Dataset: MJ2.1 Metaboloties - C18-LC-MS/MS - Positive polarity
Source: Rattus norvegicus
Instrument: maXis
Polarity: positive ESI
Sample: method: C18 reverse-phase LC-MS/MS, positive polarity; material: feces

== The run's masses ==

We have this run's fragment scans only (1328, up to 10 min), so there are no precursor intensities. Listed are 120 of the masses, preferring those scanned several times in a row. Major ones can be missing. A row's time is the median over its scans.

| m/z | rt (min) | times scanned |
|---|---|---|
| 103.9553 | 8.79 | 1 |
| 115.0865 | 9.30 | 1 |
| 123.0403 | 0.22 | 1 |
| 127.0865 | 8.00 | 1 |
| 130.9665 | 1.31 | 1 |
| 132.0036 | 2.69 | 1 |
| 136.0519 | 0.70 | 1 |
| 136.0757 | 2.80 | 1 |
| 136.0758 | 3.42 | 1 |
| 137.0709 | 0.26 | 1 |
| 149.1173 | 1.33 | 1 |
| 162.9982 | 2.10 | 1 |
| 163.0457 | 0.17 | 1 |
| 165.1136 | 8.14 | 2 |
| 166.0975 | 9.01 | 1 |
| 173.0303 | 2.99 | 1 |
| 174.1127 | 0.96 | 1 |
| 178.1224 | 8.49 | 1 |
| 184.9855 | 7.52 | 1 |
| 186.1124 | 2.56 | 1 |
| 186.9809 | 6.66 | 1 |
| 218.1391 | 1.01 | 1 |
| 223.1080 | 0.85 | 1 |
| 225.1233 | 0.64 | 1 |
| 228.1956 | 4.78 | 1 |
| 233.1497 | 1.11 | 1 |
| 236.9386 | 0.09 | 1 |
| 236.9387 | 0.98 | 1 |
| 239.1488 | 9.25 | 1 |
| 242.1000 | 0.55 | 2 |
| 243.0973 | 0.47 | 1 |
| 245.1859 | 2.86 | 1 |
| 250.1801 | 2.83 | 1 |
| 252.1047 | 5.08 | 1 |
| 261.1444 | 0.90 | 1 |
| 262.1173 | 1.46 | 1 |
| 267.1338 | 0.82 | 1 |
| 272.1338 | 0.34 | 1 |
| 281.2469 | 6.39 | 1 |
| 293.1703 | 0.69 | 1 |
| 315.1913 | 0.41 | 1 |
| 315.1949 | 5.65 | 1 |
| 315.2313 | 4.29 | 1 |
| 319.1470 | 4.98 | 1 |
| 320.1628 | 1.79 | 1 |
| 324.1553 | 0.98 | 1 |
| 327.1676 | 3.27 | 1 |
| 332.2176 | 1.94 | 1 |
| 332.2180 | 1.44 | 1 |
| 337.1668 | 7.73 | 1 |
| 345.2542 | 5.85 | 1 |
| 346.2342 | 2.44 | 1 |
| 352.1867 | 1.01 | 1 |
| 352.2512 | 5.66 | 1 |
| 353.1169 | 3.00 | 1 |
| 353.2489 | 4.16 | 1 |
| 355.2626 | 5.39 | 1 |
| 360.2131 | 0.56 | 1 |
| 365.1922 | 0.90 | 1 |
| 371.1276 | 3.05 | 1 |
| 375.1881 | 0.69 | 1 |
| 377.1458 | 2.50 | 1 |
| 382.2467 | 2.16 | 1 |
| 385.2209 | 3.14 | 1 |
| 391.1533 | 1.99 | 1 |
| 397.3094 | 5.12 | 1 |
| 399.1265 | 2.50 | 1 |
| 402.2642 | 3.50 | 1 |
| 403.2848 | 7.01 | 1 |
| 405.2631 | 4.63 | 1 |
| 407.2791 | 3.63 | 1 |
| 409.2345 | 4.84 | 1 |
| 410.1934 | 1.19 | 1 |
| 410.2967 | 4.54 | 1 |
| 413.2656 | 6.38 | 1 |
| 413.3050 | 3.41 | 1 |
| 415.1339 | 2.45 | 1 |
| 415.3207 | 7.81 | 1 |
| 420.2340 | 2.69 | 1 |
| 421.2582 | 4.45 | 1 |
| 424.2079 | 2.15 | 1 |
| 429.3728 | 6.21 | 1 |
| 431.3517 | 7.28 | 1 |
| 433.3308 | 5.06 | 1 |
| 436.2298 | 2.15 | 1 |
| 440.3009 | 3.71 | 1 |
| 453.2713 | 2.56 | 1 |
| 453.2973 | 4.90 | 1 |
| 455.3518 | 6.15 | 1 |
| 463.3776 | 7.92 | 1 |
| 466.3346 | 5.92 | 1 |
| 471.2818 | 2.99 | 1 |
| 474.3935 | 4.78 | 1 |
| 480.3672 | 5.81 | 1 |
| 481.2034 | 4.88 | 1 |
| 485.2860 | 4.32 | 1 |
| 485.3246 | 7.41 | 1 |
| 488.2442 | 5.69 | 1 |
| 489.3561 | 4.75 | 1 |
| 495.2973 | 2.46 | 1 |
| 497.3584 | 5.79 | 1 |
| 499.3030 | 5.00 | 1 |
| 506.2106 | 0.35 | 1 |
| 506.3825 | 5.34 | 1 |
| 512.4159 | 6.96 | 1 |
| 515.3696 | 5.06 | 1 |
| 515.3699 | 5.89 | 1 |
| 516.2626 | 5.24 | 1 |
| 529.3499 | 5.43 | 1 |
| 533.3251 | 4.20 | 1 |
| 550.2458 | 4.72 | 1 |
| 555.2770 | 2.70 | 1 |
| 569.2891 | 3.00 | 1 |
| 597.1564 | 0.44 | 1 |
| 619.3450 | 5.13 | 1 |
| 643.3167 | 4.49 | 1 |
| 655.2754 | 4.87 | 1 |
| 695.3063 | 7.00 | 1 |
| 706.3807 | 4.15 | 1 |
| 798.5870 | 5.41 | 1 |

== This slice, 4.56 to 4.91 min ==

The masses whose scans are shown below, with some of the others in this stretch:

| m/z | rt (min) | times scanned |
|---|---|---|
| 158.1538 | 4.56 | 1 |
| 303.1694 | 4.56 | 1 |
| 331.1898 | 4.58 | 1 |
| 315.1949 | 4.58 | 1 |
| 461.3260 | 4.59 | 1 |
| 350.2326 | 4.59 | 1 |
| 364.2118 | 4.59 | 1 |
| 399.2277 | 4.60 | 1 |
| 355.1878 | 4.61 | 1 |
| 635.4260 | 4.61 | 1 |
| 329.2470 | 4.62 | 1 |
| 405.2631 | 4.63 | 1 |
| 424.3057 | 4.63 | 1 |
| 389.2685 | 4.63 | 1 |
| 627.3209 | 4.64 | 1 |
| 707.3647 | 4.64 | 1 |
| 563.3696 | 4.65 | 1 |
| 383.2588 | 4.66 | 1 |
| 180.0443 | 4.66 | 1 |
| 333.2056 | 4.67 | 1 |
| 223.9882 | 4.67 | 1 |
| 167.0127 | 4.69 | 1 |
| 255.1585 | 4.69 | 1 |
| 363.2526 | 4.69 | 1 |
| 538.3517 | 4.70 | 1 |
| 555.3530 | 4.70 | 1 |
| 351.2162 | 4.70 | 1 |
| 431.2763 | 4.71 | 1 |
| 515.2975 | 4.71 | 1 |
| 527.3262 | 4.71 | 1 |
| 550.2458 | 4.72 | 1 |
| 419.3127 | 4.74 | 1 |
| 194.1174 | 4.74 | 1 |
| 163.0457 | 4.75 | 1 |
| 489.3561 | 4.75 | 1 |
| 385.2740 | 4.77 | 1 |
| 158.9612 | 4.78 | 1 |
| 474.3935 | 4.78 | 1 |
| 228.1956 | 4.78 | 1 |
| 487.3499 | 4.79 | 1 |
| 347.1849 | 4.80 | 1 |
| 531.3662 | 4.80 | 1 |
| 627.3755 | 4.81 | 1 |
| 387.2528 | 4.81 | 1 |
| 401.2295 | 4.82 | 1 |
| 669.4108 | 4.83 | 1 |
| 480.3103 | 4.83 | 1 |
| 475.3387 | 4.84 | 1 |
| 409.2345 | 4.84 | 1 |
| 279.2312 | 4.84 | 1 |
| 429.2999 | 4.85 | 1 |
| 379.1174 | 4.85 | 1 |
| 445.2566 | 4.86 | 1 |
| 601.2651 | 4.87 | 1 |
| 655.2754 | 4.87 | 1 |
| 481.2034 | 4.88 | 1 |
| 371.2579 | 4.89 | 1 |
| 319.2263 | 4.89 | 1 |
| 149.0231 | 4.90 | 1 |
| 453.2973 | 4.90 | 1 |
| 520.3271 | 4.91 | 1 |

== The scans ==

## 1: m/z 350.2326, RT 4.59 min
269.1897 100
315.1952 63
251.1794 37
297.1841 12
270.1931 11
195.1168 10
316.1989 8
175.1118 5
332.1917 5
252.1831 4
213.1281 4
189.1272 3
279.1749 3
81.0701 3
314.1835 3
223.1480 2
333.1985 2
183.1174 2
[M+NH4]+ of C20H28O4; a weak lead is CC(C)(O)c1ccc2c(c1)C(O)CC1C(C)(C(=O)O)CCCC21C or something close to it.
Assigned peaks:
  315.1952: C20H27O3+
  297.1841: C20H25O2+
  269.1897: C19H25O+
  251.1794: C19H23+
  175.1118: C12H15O+
Ranked candidates for C20H28O4 [M+NH4]+:
  CC(C)(O)c1ccc2c(c1)C(O)CC1C(C)(C(=O)O)CCCC21C, p=0.28
  CC(CO)c1ccc2c(c1)C(O)CC1C(C)(C(=O)O)CCCC21C, p=0.12
  1beta,7beta-Dihydroxydehydroabietic acid, CC(C)c1ccc2c(c1)C(O)CC1C(C)(C(=O)O)CCC(O)C21C, p=0.05
  CC(C)(O)c1ccc2c(c1)CCC1C(C)(C(=O)O)CCC(O)C21C, p=0.03
  CC(O)(CO)c1ccc2c(c1)CCC1C(C)(C(=O)O)CCCC21C, p=0.03
  something else, p=0.49

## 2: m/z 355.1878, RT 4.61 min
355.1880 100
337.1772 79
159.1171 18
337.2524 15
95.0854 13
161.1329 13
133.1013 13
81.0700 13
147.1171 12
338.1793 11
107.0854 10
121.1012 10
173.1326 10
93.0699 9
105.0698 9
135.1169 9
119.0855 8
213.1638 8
Comes out with scan 1, and together they fit one molecule, C20H28O4, as [M+NH4]+ there and [M+Na]+ here. So this ion is probably C20H28NaO4+.
Assigned peaks:
  355.1880: C20H28NaO4+ (precursor)
  337.1772: C20H26NaO3+
  213.1638: C16H21+
  173.1326: C13H17+
  161.1329: C12H17+
  159.1171: C12H15+
  147.1171: C11H15+
  135.1169: C10H15+
  133.1013: C10H13+
  121.1012: C9H13+
  119.0855: C9H11+
  107.0854: C8H11+
  105.0698: C8H9+
  95.0854: C7H11+
  93.0699: C7H9+
  81.0700: C6H9+

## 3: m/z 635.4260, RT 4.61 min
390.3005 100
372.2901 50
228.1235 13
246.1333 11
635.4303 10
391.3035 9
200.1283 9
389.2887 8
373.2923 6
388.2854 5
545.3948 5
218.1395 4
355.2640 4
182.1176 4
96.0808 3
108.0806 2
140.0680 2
Formula only (level 4): C35H58N2O8, [M+H]+.
Assigned peaks:
  635.4303: C35H59N2O8+ (precursor)
  545.3948: C32H53N2O5+
  390.3005: C24H40NO3+
  389.2887: C21H41O6+
  388.2854: C24H38NO3+
  372.2901: C24H38NO2+
  246.1333: C11H20NO5+
  228.1235: C11H18NO4+
  218.1395: C10H20NO4+
  200.1283: C10H18NO3+

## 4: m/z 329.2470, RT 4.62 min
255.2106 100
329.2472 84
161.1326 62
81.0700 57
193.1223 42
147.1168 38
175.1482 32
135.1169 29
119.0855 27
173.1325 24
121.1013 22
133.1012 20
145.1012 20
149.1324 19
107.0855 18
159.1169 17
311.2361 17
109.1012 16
The ion is C22H33O2+. Class: Steroids and steroid derivatives. May be an in-source fragment.
Assigned peaks:
  329.2472: C22H33O2+ (precursor)
  311.2361: C22H31O+
  255.2106: C19H27+
  193.1223: C12H17O2+
  175.1482: C13H19+
  173.1325: C13H17+
  161.1326: C12H17+
  159.1169: C12H15+
  149.1324: C11H17+
  147.1168: C11H15+
  145.1012: C11H13+
  135.1169: C10H15+
  133.1012: C10H13+
  121.1013: C9H13+
  119.0855: C9H11+
  109.1012: C8H13+
  107.0855: C8H11+
  81.0700: C6H9+

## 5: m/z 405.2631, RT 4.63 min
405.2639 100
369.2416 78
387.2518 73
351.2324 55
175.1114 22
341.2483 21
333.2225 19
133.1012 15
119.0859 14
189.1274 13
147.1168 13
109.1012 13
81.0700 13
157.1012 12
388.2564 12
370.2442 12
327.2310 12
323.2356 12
Likely formula C24H36O5 ([M+H]+, ion C24H37O5+). Class: Steroids and steroid derivatives.
Assigned peaks:
  405.2639: C24H37O5+ (precursor)
  387.2518: C24H35O4+
  369.2416: C24H33O3+
  351.2324: C24H31O2+
  341.2483: C23H33O2+
  333.2225: C24H29O+
  327.2310: C22H31O2+
  323.2356: C23H31O+
  189.1274: C13H17O+
  175.1114: C12H15O+
  157.1012: C12H13+
  147.1168: C11H15+
  133.1012: C10H13+
  119.0859: C9H11+
  109.1012: C8H13+
  81.0700: C6H9+
Ranked candidates for C24H36O5 [M+H]+:
  12alpha-hydroxy-3,7-diketocholanic acid, CC(CCC(=O)O)C1CCC2C3C(=O)CC4CC(=O)CCC4(C)C3CC(O)C12C, p=0.15
  3alpha,12alpha-Dihydroxy-6-oxo-5beta-chol-7-en-24-oic Acid, CC(CCC(=O)O)C1CCC2C3=CC(=O)C4CC(O)CCC4(C)C3CC(O)C21C, p=0.09
  6,7-diketolithocholic acid, CC(CCC(=O)O)C1CCC2C3C(=O)C(=O)C4CC(O)CCC4(C)C3CCC12C, p=0.04
  3alpha-Hydroxy-1,7-dioxo-5beta-cholan-24-oic Acid, CC(CCC(=O)O)C1CCC2C3C(=O)CC4CC(O)CC(=O)C4(C)C3CCC12C, p=0.04
  2beta,3beta-Dihydroxy-6-oxo-5alpha-chol-7-en-24-oic acid, CC(CCC(=O)O)C1CCC2C3=CC(=O)C4CC(O)C(O)CC4(C)C3CCC21C, p=0.03
  something else, p=0.65

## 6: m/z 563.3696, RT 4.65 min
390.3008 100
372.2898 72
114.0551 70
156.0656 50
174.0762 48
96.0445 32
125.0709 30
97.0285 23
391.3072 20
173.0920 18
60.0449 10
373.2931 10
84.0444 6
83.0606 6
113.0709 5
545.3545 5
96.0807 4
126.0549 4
Fragments with one fitting formula: 173.0920 C7H13N2O3+, 114.0551 C5H8NO2+, 113.0709 C5H9N2O+, 96.0445 C5H6NO+, 84.0444 C4H6NO+, 83.0606 C4H7N2+, 60.0449 C2H6NO+. Formula candidates: C31H51N2O7+, score 0.30. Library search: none.

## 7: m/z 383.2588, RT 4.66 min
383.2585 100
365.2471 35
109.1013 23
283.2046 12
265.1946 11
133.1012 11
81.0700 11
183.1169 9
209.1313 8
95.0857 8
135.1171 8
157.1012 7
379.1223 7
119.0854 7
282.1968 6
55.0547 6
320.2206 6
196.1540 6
Tentative composition C25H35O3+.
Assigned peaks:
  383.2585: C25H35O3+ (precursor)
  365.2471: C25H33O2+
  283.2046: C20H27O+
  282.1968: C20H26O+•
  265.1946: C20H25+
  183.1169: C14H15+
  157.1012: C12H13+
  135.1171: C10H15+
  133.1012: C10H13+
  119.0854: C9H11+
  109.1013: C8H13+
  95.0857: C7H11+
  81.0700: C6H9+
  55.0547: C4H7+

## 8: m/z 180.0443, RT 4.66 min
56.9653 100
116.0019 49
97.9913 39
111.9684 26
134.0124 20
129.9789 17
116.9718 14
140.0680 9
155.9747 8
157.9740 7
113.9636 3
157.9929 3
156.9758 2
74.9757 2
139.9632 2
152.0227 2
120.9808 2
Reads as calcium adduct ion (CaC6H10N3O+).

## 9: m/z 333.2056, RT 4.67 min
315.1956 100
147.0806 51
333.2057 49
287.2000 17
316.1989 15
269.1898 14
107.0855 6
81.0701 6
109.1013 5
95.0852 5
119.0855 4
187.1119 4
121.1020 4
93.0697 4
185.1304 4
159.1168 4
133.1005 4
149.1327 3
Elutes with scan 1, and the two masses fit one molecule, C20H28O4, as [M+NH4]+ there and [M+H]+ here. That would make the ion C20H29O4+.
Assigned peaks:
  333.2057: C20H29O4+ (precursor)
  315.1956: C20H27O3+
  287.2000: C19H27O2+
  269.1898: C19H25O+
  187.1119: C13H15O+
  147.0806: C10H11O+
  119.0855: C9H11+
  109.1013: C8H13+
  107.0855: C8H11+
  95.0852: C7H11+
  81.0701: C6H9+

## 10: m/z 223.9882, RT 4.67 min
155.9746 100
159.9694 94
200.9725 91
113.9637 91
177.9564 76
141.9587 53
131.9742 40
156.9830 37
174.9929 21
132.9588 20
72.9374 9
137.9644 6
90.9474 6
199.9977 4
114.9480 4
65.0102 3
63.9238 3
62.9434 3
Reads as inorganic or metal-containing ion.

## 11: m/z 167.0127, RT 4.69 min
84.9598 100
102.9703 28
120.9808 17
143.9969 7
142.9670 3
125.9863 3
Reads as inorganic or metal-containing ion.

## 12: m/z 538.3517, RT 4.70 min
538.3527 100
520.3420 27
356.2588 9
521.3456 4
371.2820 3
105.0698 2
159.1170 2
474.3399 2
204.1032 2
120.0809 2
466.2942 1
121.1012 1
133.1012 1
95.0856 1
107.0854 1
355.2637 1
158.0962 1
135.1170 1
Mass differences fit H2O to 520.3420. Formula candidates: C33H48NO5+, score 0.68; C26H53NO8P+, score 0.28. If C33H48NO5+: peaks explained: 520.3420 C33H46NO4+, 466.2942 C29H40NO4+, 356.2588 C23H34NO2+, 355.2637 C24H35O2+, 204.1032 C12H14NO2+, 159.1170 C12H15+, 158.0962 C11H12N+, 135.1170 C10H15+, 133.1012 C10H13+, 121.1012 C9H13+, 120.0809 C8H10N+, 107.0854 C8H11+, 105.0698 C8H9+, 95.0856 C7H11+. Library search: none. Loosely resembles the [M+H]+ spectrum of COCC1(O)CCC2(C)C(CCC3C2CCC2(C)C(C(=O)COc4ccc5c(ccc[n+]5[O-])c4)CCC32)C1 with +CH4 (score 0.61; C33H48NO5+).

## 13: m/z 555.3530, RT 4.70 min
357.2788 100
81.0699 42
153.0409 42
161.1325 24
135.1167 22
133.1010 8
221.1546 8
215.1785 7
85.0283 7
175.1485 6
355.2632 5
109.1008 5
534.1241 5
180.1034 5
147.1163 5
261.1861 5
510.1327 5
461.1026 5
Likely formula C30H50O9 ([M+H]+, ion C30H51O9+). Class: Steroids and steroid derivatives.
Assigned peaks:
  357.2788: C24H37O2+
  261.1861: C17H25O2+
  221.1546: C14H21O2+
  215.1785: C16H23+
  175.1485: C13H19+
  161.1325: C12H17+
  147.1163: C11H15+
  135.1167: C10H15+
  133.1010: C10H13+
  109.1008: C8H13+
  85.0283: C4H5O2+
  81.0699: C6H9+
Ranked candidates for C30H50O9 [M+H]+:
  CC(CCC(=O)O)C1CCC2C3CC(OC4OC(CO)C(O)C(O)C4O)C4CC(O)CCC4(C)C3CCC12C, p=0.10
  CC(CCC(=O)O)C1CCC2C3CCC4CC(OC5OC(CO)C(O)C(O)C5O)CCC4(C)C3CC(O)C12C, p=0.05
  something else, p=0.85

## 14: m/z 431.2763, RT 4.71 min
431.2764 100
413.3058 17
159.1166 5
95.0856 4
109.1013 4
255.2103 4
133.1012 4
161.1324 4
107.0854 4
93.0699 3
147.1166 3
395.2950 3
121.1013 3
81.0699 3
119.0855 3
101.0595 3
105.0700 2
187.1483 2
Likely formula C24H40O5 ([M+Na]+, ion C24H40NaO5+). Class: Steroids and steroid derivatives.
Assigned peaks:
  431.2764: C24H40NaO5+ (precursor)
  255.2103: C19H27+
  187.1483: C14H19+
  161.1324: C12H17+
  159.1166: C12H15+
  147.1166: C11H15+
  133.1012: C10H13+
  121.1013: C9H13+
  119.0855: C9H11+
  109.1013: C8H13+
  107.0854: C8H11+
  105.0700: C8H9+
  101.0595: C5H9O2+
  95.0856: C7H11+
  93.0699: C7H9+
  81.0699: C6H9+
Ranked candidates for C24H40O5 [M+Na]+:
  cholic acid, CC(CCC(=O)O)C1CCC2C3C(O)CC4CC(O)CCC4(C)C3CC(O)C12C, p=0.23
  CC(C(=O)OCCO)C1CCC2C3C(O)CC4CC(O)CCC4(C)C3CCC12C, p=0.05
  3alpha,11beta,12beta-Trihydroxy-5beta-cholan-24-oic Acid, CC(CCC(=O)O)C1CCC2C3CCC4CC(O)CCC4(C)C3C(O)C(O)C12C, p=0.04
  6a,12a-Dihydroxylithocholic acid, CC(CCC(=O)O)C1CCC2C3CC(O)C4CC(O)CCC4(C)C3CC(O)C12C, p=0.04
  1,3,12-Trihydroxycholan-24-oic acid, CC(CCC(=O)O)C1CCC2C3CCC4CC(O)CC(O)C4(C)C3CC(O)C12C, p=0.03
  something else, p=0.61

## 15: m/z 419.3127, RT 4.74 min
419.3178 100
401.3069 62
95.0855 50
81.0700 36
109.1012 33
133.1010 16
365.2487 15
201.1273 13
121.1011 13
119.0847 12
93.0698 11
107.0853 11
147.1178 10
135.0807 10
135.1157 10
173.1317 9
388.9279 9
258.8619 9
Tentative composition C26H43O4+. A better scan would help confirm this.
Assigned peaks:
  419.3178: C26H43O4+ (precursor)
  401.3069: C26H41O3+
  201.1273: C14H17O+
  173.1317: C13H17+
  147.1178: C11H15+
  135.0807: C9H11O+
  133.1010: C10H13+
  121.1011: C9H13+
  119.0847: C9H11+
  109.1012: C8H13+
  107.0853: C8H11+
  95.0855: C7H11+
  93.0698: C7H9+
  81.0700: C6H9+

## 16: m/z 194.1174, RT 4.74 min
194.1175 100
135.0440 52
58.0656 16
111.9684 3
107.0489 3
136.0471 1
[M]+ of C11H16NO2; best candidate, uncertain: (4-carboxyphenyl)methyl-trimethylazanium, C[N+](C)(C)Cc1ccc(C(=O)O)cc1.
Assigned peaks:
  194.1175: C11H16NO2+ (precursor)
  135.0440: C8H7O2+
  107.0489: C7H7O+
  58.0656: C3H8N+
Ranked candidates for C11H16NO2 [M]+:
  (4-carboxyphenyl)methyl-trimethylazanium, C[N+](C)(C)Cc1ccc(C(=O)O)cc1, p=0.58
  (3-carboxyphenyl)methyl-trimethylazanium, C[N+](C)(C)Cc1cccc(C(=O)O)c1, p=0.06
  something else, p=0.36

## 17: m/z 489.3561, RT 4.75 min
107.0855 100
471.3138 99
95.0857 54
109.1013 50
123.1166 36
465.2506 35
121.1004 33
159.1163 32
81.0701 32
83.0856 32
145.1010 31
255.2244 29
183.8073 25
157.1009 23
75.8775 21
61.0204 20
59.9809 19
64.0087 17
Tentative composition C30H49O5+.
Assigned peaks:
  159.1163: C12H15+
  157.1009: C12H13+
  145.1010: C11H13+
  123.1166: C9H15+
  121.1004: C9H13+
  109.1013: C8H13+
  107.0855: C8H11+
  95.0857: C7H11+
  83.0856: C6H11+
  81.0701: C6H9+

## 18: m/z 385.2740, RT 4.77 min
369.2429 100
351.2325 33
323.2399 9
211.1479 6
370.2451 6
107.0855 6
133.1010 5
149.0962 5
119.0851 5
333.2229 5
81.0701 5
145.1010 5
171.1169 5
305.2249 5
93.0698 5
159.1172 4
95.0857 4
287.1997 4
Tentative composition C25H37O3+.
Assigned peaks:
  369.2429: C24H33O3+
  351.2325: C24H31O2+
  333.2229: C24H29O+
  305.2249: C23H29+
  287.1997: C19H27O2+
  211.1479: C16H19+
  171.1169: C13H15+
  159.1172: C12H15+
  149.0962: C10H13O+
  145.1010: C11H13+
  133.1010: C10H13+
  119.0851: C9H11+
  107.0855: C8H11+
  95.0857: C7H11+
  93.0698: C7H9+
  81.0701: C6H9+

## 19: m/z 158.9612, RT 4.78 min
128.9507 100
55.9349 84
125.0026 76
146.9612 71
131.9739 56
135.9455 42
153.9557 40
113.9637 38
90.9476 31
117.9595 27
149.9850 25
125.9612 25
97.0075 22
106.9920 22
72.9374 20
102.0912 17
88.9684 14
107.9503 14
Reads as inorganic or metal-containing ion.

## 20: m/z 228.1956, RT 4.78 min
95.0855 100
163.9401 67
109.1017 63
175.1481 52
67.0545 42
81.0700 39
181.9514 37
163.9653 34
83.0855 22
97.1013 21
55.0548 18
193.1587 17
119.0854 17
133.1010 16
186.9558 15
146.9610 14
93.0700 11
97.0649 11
The ion is C13H26NO2+.
Assigned peaks:
  193.1587: C13H21O+
  175.1481: C13H19+
  133.1010: C10H13+
  119.0854: C9H11+
  109.1017: C8H13+
  97.1013: C7H13+
  97.0649: C6H9O+
  95.0855: C7H11+
  93.0700: C7H9+
  83.0855: C6H11+
  81.0700: C6H9+
  67.0545: C5H7+
  55.0548: C4H7+

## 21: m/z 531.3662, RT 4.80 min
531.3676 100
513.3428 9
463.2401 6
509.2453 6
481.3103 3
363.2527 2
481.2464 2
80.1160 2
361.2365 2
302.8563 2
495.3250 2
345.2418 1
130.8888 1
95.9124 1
Tentative composition C30H52NaO6+. A better scan would help confirm this.

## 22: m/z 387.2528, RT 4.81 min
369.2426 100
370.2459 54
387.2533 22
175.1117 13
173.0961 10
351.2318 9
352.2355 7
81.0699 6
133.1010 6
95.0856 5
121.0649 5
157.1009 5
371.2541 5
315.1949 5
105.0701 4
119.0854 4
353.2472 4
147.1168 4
Likely formula C24H34O4 ([M+H]+, ion C24H35O4+). Class: Steroids and steroid derivatives.
Assigned peaks:
  387.2533: C24H35O4+ (precursor)
  369.2426: C24H33O3+
  351.2318: C24H31O2+
  315.1949: C20H27O3+
  175.1117: C12H15O+
  173.0961: C12H13O+
  157.1009: C12H13+
  147.1168: C11H15+
  133.1010: C10H13+
  121.0649: C8H9O+
  119.0854: C9H11+
  105.0701: C8H9+
  95.0856: C7H11+
  81.0699: C6H9+

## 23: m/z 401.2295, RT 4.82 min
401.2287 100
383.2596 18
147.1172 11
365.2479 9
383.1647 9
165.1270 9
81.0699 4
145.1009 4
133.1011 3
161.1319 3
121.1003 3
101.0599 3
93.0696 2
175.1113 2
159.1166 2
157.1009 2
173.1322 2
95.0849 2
Fragments with one fitting formula: 173.1322 C13H17+, 161.1319 C12H17+, 159.1166 C12H15+, 157.1009 C12H13+, 147.1172 C11H15+, 145.1009 C11H13+, 133.1011 C10H13+, 101.0599 C5H9O2+, 95.0849 C7H11+, 93.0696 C7H9+, 81.0699 C6H9+. No confident formula. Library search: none.

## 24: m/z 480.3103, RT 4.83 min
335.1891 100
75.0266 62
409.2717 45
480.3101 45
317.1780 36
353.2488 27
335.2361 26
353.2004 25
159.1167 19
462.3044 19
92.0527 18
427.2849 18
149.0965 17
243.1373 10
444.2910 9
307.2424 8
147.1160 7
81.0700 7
Fragments with one fitting formula: 159.1167 C12H15+, 149.0965 C10H13O+, 147.1160 C11H15+, 81.0700 C6H9+. No confident formula. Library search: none.

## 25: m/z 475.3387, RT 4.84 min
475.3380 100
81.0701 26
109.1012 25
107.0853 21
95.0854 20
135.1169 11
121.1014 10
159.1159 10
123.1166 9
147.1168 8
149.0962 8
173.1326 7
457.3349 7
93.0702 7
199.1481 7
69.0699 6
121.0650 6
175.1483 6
Fragments with one fitting formula: 173.1326 C13H17+, 147.1168 C11H15+, 135.1169 C10H15+, 123.1166 C9H15+, 121.1014 C9H13+, 121.0650 C8H9O+, 109.1012 C8H13+, 107.0853 C8H11+, 95.0854 C7H11+, 93.0702 C7H9+, 81.0701 C6H9+, 69.0699 C5H9+. No confident formula. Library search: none.

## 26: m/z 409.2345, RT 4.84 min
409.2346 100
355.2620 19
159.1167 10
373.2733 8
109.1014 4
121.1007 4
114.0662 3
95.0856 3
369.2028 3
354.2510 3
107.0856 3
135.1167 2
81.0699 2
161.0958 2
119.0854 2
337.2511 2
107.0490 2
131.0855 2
Appears at about the same time as scan 22, and the two masses fit one molecule, C24H34O4, as [M+H]+ there and [M+Na]+ here. The ion is then C24H34NaO4+.
Assigned peaks:
  409.2346: C24H34NaO4+ (precursor)
  369.2028: C21H30NaO4+
  161.0958: C11H13O+
  159.1167: C12H15+
  135.1167: C10H15+
  131.0855: C10H11+
  121.1007: C9H13+
  119.0854: C9H11+
  109.1014: C8H13+
  107.0856: C8H11+
  107.0490: C7H7O+
  95.0856: C7H11+
  81.0699: C6H9+

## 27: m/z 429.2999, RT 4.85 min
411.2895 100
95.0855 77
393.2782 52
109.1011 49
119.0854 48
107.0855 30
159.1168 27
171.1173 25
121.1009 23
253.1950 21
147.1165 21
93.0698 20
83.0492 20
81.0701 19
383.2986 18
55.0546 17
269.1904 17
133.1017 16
The ion is C27H41O4+.
Assigned peaks:
  411.2895: C27H39O3+
  393.2782: C27H37O2+
  269.1904: C19H25O+
  253.1950: C19H25+
  171.1173: C13H15+
  159.1168: C12H15+
  147.1165: C11H15+
  133.1017: C10H13+
  121.1009: C9H13+
  119.0854: C9H11+
  109.1011: C8H13+
  107.0855: C8H11+
  95.0855: C7H11+
  93.0698: C7H9+
  83.0492: C5H7O+
  81.0701: C6H9+
  55.0546: C4H7+

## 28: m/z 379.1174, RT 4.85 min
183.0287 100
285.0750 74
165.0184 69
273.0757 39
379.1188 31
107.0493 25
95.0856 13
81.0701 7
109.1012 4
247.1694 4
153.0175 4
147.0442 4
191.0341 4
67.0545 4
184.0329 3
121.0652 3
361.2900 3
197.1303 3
Likely formula C22H18O6 ([M+H]+, ion C22H19O6+). Class: Diarylheptanoids.
Assigned peaks:
  379.1188: C22H19O6+ (precursor)
  285.0750: C16H13O5+
  273.0757: C15H13O5+
  183.0287: C8H7O5+
  165.0184: C8H5O4+
  107.0493: C7H7O+
  95.0856: C7H11+
  81.0701: C6H9+
Ranked candidates for C22H18O6 [M+H]+:
  Phelligrin A, O=C1CC(c2ccc(O)cc2)Oc2cc(O)c(Cc3ccccc3O)c(O)c21, p=0.13
  O=C1CC(c2ccc(O)cc2)Oc2c(Cc3ccccc3O)c(O)cc(O)c21 (in silico), p=0.04
  something else, p=0.83

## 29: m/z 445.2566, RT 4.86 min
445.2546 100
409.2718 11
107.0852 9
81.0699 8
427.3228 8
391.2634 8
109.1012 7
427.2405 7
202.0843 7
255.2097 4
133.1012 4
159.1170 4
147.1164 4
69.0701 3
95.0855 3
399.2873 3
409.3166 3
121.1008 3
Tentative composition C24H38NaO6+. A better scan would help confirm this.
Assigned peaks:
  445.2546: C24H38NaO6+ (precursor)
  159.1170: C12H15+
  147.1164: C11H15+
  133.1012: C10H13+
  121.1008: C9H13+
  109.1012: C8H13+
  107.0852: C8H11+
  95.0855: C7H11+
  81.0699: C6H9+
  69.0701: C5H9+

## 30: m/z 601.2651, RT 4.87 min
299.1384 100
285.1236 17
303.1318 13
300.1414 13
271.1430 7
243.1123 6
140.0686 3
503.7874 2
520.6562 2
The ion is C33H37N4O7+. Class: Tetrapyrroles and derivatives.
Assigned peaks:
  299.1384: C17H19N2O3+
  285.1236: C16H17N2O3+
  271.1430: C16H19N2O2+
  243.1123: C14H15N2O2+

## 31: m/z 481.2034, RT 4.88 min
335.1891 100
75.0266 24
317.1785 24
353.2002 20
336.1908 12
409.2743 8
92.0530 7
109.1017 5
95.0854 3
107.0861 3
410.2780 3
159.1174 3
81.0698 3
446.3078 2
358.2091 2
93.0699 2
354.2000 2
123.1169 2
Formula candidates: C24H34KN4O2S+, score 0.64. Top candidate: [M+K]+ of C24H34N4O2S. If C24H34KN4O2S+: fragment formulas: 109.1017 C8H13+, 92.0530 C3H10NS+, 75.0266 C3H7S+. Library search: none.

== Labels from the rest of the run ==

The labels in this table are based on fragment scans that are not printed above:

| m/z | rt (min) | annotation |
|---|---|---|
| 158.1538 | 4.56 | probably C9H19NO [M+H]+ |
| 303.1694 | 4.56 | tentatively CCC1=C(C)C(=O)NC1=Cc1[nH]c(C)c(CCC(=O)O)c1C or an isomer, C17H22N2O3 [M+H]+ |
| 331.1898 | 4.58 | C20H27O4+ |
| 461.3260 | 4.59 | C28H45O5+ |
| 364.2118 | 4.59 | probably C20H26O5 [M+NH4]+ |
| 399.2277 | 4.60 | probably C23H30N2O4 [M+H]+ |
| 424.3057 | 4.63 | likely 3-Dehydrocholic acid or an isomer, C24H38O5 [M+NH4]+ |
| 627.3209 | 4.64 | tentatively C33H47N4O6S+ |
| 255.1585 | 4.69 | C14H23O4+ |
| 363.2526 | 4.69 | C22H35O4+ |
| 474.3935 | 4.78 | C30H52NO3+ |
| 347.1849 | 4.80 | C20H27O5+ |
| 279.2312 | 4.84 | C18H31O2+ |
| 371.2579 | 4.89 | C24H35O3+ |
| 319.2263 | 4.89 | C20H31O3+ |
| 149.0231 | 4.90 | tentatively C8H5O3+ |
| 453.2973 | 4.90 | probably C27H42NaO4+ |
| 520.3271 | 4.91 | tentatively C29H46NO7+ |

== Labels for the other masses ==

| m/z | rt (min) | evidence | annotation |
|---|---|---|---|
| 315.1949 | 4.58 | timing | probably [M+H-H2O]+ of the molecule that gives 350.2326 (C20H28O4) |
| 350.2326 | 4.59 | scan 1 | tentatively CC(C)(O)c1ccc2c(c1)C(O)CC1C(C)(C(=O)O)CCCC21C or an isomer, C20H28O4 [M+NH4]+ |
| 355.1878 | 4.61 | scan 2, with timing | probably [M+Na]+ of the molecule that gives 350.2326 (C20H28O4) |
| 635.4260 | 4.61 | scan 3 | probably C35H58N2O8 [M+H]+ |
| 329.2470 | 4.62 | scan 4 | C22H33O2+ |
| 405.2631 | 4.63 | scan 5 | probably C24H36O5 [M+H]+ |
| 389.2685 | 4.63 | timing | probably [M+H-H2O]+ of the molecule that gives 424.3057 (likely 3-Dehydrocholic acid or an isomer) |
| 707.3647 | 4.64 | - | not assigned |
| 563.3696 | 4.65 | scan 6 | not assigned |
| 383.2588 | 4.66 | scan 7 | tentatively C25H35O3+ |
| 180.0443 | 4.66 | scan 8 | probably a calcium adduct ion |
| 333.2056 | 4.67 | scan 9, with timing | probably [M+H]+ of the molecule that gives 350.2326 (C20H28O4) |
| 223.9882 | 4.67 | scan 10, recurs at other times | probably an inorganic or metal-containing ion (perhaps background, or a peak's tail) |
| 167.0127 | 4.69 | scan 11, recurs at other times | probably an inorganic or metal-containing ion (perhaps background, or a peak's tail) |
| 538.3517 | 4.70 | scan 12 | not assigned |
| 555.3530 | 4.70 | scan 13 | probably C30H50O9 [M+H]+ |
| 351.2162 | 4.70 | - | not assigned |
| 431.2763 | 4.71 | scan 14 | probably C24H40O5 [M+Na]+ |
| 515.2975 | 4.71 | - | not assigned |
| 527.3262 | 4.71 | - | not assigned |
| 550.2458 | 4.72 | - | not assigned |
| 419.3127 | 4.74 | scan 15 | tentatively C26H43O4+ |
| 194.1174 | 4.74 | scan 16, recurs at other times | tentatively (4-carboxyphenyl)methyl-trimethylazanium, C11H16NO2 [M]+, usually a lab contaminant (perhaps background, or a peak's tail) |
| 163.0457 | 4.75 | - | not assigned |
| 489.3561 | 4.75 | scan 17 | tentatively C30H49O5+ |
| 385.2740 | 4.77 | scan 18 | tentatively C25H37O3+ |
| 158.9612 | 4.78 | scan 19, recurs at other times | probably an inorganic or metal-containing ion (perhaps background, or a peak's tail) |
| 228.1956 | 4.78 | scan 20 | C13H26NO2+ |
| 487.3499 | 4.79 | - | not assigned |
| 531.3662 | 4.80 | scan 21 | tentatively C30H52NaO6+ |
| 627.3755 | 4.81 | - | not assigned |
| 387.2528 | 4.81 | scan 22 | probably C24H34O4 [M+H]+ |
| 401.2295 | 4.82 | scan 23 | not assigned |
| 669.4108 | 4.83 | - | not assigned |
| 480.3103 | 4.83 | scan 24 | not assigned |
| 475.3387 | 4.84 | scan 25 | not assigned |
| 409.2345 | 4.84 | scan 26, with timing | probably [M+Na]+ of the molecule that gives 387.2528 (C24H34O4) |
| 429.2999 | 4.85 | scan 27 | C27H41O4+ |
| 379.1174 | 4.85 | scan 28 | probably C22H18O6 [M+H]+ |
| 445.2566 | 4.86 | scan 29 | tentatively C24H38NaO6+ |
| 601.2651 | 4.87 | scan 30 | C33H37N4O7+ |
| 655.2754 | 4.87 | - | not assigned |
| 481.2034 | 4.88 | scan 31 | not assigned |

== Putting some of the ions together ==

- At 4.59 min, 4 masses probably come from one molecule, tentatively CC(C)(O)c1ccc2c(c1)C(O)CC1C(C)(C(=O)O)CCCC21C or an isomer (C20H28O4): 350.2326 [M+NH4]+, 333.2056 [M+H]+, 355.1878 [M+Na]+ and 315.1949 [M+H-H2O]+.
- At 4.63 min, 2 masses probably come from one molecule, likely 3-Dehydrocholic acid or an isomer (C24H38O5): 424.3057 [M+NH4]+ and 389.2685 [M+H-H2O]+.
- At 4.81 min, 2 masses probably come from one molecule, C24H34O4: 387.2528 [M+H]+ and 409.2345 [M+Na]+.